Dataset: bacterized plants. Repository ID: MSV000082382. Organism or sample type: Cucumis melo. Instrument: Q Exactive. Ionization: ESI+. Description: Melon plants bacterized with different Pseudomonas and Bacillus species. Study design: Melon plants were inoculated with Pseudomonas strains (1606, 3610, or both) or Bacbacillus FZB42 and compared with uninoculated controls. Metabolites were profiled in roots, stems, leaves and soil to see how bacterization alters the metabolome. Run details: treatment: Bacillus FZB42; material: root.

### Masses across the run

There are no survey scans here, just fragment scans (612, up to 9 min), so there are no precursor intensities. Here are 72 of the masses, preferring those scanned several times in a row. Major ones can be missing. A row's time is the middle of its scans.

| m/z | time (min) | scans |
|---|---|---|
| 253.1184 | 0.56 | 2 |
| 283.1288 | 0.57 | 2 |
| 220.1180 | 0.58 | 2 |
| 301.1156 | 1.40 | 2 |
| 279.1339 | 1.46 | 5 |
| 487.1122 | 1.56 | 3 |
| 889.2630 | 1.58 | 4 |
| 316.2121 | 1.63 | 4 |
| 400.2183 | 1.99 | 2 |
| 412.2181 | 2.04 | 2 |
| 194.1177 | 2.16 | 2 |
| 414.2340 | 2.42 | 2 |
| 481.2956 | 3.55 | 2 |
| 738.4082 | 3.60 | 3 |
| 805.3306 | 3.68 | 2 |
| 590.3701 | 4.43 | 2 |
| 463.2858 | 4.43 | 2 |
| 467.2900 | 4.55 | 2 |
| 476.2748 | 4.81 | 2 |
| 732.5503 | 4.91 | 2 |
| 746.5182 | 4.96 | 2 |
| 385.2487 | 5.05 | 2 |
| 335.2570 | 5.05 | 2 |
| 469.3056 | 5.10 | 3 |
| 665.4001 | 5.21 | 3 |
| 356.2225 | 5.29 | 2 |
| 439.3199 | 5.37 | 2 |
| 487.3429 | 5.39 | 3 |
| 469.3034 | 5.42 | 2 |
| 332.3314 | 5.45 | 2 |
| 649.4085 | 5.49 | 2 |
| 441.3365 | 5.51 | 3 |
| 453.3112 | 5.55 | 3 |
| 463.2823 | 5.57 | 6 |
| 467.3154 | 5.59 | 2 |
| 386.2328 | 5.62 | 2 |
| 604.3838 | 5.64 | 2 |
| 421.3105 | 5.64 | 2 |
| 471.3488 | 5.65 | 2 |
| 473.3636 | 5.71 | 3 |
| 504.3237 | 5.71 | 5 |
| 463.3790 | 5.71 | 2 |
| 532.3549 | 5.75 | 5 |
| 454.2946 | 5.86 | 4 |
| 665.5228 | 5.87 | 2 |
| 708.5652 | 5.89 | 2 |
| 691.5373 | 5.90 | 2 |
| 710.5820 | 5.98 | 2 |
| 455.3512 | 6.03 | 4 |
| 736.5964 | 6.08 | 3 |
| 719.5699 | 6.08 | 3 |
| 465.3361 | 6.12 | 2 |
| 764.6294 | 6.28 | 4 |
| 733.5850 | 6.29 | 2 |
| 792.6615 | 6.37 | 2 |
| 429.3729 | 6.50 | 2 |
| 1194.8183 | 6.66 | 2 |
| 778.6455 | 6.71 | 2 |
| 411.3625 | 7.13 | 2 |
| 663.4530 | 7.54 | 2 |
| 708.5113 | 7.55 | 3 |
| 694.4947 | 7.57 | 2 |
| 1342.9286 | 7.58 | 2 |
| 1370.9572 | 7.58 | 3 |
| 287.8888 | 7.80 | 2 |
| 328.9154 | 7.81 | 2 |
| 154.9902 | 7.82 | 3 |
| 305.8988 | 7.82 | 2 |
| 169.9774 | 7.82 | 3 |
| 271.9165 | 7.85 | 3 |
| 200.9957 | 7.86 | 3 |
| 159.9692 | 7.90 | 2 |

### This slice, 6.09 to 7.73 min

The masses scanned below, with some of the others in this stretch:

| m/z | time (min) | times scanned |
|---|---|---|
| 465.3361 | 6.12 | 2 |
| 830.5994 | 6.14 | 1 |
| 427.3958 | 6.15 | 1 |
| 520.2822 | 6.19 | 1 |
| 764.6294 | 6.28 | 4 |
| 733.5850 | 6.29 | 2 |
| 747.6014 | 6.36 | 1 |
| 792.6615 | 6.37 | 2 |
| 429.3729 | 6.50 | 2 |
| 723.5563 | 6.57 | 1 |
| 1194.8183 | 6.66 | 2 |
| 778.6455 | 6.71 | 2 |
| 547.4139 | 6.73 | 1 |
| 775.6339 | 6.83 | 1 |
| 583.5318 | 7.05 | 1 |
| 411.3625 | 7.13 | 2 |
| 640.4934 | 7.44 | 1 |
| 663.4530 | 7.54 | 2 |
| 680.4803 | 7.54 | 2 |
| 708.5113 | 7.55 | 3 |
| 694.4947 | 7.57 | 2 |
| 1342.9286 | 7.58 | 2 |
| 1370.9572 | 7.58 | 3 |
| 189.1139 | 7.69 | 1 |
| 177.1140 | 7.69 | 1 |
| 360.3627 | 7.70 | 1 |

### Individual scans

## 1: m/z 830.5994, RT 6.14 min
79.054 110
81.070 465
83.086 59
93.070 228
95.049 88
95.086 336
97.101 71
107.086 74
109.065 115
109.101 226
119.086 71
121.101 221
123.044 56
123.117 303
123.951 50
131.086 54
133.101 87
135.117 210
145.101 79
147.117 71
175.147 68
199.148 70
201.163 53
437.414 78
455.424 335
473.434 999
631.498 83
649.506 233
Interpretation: Low-mass fragments fit 147.117 C11H15+, 145.101 C11H13+, 135.117 C10H15+, 133.101 C10H13+, 131.086 C10H11+, 123.117 C9H15+, 123.044 C7H7O2+, 121.101 C9H13+, 119.086 C9H11+, 109.101 C8H13+, 109.065 C7H9O+, 107.086 C8H11+, 97.101 C7H13+, 95.086 C7H11+, 95.049 C6H7O+, 93.070 C7H9+, 83.086 C6H11+, 81.070 C6H9+, 79.054 C6H7+. No confident formula. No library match.

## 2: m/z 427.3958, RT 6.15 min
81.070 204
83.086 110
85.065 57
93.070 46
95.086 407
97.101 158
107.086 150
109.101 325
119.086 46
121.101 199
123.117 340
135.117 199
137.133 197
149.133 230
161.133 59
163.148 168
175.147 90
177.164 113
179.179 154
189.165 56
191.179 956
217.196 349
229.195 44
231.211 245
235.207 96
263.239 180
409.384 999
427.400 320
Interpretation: C30H51O+; most likely C30H50O as [M+H]+. No structure assigned.
Peaks:
81.070 C6H9+
83.086 C6H11+
85.065 C5H9O+
93.070 C7H9+
95.086 C7H11+
97.101 C7H13+
107.086 C8H11+
109.101 C8H13+
119.086 C9H11+
121.101 C9H13+
123.117 C9H15+
135.117 C10H15+
137.133 C10H17+
149.133 C11H17+
161.133 C12H17+
163.148 C12H19+
177.164 C13H21+
179.179 C13H23+
191.179 C14H23+
217.196 C16H25+
229.195 C17H25+
231.211 C17H27+
409.384 C30H49+ (H2O lost)

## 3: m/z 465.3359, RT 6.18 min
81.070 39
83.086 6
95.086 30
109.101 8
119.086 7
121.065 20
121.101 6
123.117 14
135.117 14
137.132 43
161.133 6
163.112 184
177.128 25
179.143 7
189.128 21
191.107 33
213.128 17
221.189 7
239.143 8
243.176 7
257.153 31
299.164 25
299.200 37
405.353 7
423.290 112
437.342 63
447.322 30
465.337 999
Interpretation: Ion formula C31H45O3+; adduct and structure open. Class: Prenol lipids.
Peaks:
81.070 C6H9+
95.086 C7H11+
109.101 C8H13+
121.065 C8H9O+
123.117 C9H15+
135.117 C10H15+
137.132 C10H17+
163.112 C11H15O+
177.128 C12H17O+
189.128 C13H17O+
191.107 C12H15O2+
213.128 C15H17O+
239.143 C17H19O+
257.153 C17H21O2+
299.164 C19H23O3+
299.200 C20H27O2+
423.290 C28H39O3+ (C3H6 lost)
437.342 C30H45O2+ (CO lost)
465.337 C31H45O3+ precursor

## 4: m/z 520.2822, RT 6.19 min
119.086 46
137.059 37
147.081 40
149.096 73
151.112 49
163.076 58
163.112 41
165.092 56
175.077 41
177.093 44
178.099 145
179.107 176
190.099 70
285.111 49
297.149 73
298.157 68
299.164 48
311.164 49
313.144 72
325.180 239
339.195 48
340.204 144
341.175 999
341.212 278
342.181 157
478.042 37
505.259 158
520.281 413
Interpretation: Low-mass fragments fit 165.092 C10H13O2+, 149.096 C10H13O+. Candidate ion formulas, none certain: C28H43NO6P+, score 0.32. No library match.

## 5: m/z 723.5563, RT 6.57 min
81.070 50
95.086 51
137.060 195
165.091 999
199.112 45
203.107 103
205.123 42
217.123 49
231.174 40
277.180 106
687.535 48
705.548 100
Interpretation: Ion C46H75O6+; neutral C46H74O6, RDBE 10; structure open.
Peaks:
81.070 C6H9+
95.086 C7H11+
137.060 C8H9O2+
165.091 C10H13O2+
199.112 C14H15O+
203.107 C13H15O2+
205.123 C13H17O2+
217.123 C14H17O2+
231.174 C16H23O+
277.180 C17H25O3+
687.535 C46H71O4+ (2 H2O lost)
705.548 C46H73O5+ (H2O lost)

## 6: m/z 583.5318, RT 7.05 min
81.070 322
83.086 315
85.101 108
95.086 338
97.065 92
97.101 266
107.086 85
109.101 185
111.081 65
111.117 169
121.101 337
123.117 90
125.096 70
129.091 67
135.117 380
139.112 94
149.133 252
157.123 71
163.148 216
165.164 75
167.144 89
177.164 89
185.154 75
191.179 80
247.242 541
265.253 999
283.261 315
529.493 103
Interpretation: C36H71O5+; most likely C36H70O5 as [M+H]+. No structure assigned. Class: Fatty Acyls.
Possible structures for C36H70O5 [M+H]+ (probability):
12-(12-hydroxyoctadecanoyloxy)octadecanoic acid, CCCCCCC(O)CCCCCCCCCCC(=O)OC(CCCCCC)CCCCCCCCCCC(=O)O: 16%
12-(7-hydroxyoctadecanoyloxy)octadecanoic acid, CCCCCCCCCCCC(O)CCCCCC(=O)OC(CCCCCC)CCCCCCCCCCC(=O)O: 5%
8-hydroxyoctadecanoyl 8-hydroxyoctadecanoate, CCCCCCCCCCC(O)CCCCCCC(=O)OC(=O)CCCCCCC(O)CCCCCCCCCC: 3%
none of these: 76%
Peaks:
81.070 C6H9+
83.086 C6H11+
85.101 C6H13+
95.086 C7H11+
97.065 C6H9O+
97.101 C7H13+
107.086 C8H11+
109.101 C8H13+
111.081 C7H11O+
111.117 C8H15+
121.101 C9H13+
123.117 C9H15+
125.096 C8H13O+
129.091 C7H13O2+
135.117 C10H15+
139.112 C9H15O+
149.133 C11H17+
157.123 C9H17O2+
163.148 C12H19+
165.164 C12H21+
167.144 C11H19O+
177.164 C13H21+
185.154 C11H21O2+
191.179 C14H23+
247.242 C18H31+
265.253 C18H33O+

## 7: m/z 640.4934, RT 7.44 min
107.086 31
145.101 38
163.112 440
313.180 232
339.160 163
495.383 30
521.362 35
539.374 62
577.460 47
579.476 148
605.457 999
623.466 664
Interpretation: Tentative composition C40H66NO5+.
Peaks:
163.112 C11H15O+
313.180 C20H25O3+
339.160 C21H23O4+
539.374 C34H51O5+
577.460 C39H61O3+ (CH5NO2 lost)
579.476 C39H63O3+ (CH3NO2 lost)
605.457 C40H61O4+ (H2O + NH3 lost)
623.466 C40H63O5+ (NH3 lost)

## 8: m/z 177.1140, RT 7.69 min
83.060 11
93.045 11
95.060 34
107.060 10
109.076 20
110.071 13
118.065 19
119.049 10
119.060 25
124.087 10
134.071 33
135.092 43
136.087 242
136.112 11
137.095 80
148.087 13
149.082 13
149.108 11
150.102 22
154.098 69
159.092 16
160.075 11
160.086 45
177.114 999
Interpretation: Ion formula C9H13N4+; adduct and structure open.
Peaks:
83.060 C4H7N2+ (C5H6N2 lost)
93.045 C5H5N2+ (C4H8N2 lost)
95.060 C5H7N2+ (C4H6N2 lost)
107.060 C6H7N2+ (C3H6N2 lost)
109.076 C6H9N2+ (C3H4N2 lost)
110.071 C5H8N3+ (C4H5N lost)
118.065 C8H8N+ (CH5N3 lost)
119.060 C7H7N2+ (C2H6N2 lost)
124.087 C6H10N3+ (C3H3N lost)
134.071 C7H8N3+ (C2H5N lost)
135.092 C8H11N2+ (CH2N2 lost)
136.087 C7H10N3+ (C2H3N lost)
137.095 C7H11N3+•
148.087 C8H10N3+ (CH3N lost)
149.082 C7H9N4+ (C2H4 lost)
150.102 C8H12N3+ (HCN lost)
160.086 C9H10N3+ (NH3 lost)
177.114 C9H13N4+ precursor

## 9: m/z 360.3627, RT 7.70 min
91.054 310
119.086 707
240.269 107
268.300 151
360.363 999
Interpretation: C25H46N+; most likely C25H46N as [M]+. No structure assigned. Class: Benzene and substituted derivatives.
Possible structures for C25H46N [M]+ (probability):
(4-ethylphenyl)methyl-dimethyl-tetradecylazanium, CCCCCCCCCCCCCC[N+](C)(C)Cc1ccc(CC)cc1: 49%
Cetalkonium, CCCCCCCCCCCCCCCC[N+](C)(C)Cc1ccccc1: 13%
none of these: 38%
Peaks:
91.054 C7H7+
119.086 C9H11+
240.269 C16H34N+
268.300 C18H38N+ (C7H8 lost)
360.363 C25H46N+ precursor

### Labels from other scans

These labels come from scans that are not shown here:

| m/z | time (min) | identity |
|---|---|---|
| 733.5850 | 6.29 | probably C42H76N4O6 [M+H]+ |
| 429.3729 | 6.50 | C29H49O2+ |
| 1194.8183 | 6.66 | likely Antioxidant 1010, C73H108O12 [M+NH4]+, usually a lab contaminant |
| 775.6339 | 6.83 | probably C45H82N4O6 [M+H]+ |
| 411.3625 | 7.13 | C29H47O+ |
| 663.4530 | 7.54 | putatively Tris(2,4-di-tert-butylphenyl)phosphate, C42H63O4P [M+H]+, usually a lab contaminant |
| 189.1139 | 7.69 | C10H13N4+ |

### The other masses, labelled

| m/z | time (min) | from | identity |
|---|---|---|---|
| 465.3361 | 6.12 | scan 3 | C31H45O3+ |
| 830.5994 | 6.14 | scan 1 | unassigned |
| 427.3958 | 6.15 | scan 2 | probably C30H50O [M+H]+ |
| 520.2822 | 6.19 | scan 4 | unassigned |
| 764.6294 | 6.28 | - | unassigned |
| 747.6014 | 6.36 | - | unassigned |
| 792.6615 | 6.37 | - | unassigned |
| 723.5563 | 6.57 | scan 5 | C46H75O6+ |
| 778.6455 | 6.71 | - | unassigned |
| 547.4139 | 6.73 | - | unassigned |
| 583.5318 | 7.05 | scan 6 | probably C36H70O5 [M+H]+ |
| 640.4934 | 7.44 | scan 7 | tentatively C40H66NO5+ |
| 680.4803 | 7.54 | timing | probably [M+NH4]+ of the molecule that gives 663.4530 (putatively Tris(2,4-di-tert-butylphenyl)phosphate), usually a lab contaminant |
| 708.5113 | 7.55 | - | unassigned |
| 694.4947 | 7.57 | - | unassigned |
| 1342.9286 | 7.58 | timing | probably [2M+NH4]+ of the molecule that gives 663.4530 (putatively Tris(2,4-di-tert-butylphenyl)phosphate), usually a lab contaminant |
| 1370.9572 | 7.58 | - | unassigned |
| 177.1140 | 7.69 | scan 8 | C9H13N4+ |
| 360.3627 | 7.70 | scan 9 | probably C25H46N [M]+ |

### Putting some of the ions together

- At 7.54 min, 3 masses probably come from one molecule, putatively Tris(2,4-di-tert-butylphenyl)phosphate (C42H63O4P), usually a lab contaminant: 663.4530 [M+H]+, 680.4803 [M+NH4]+ and 1342.9286 [2M+NH4]+.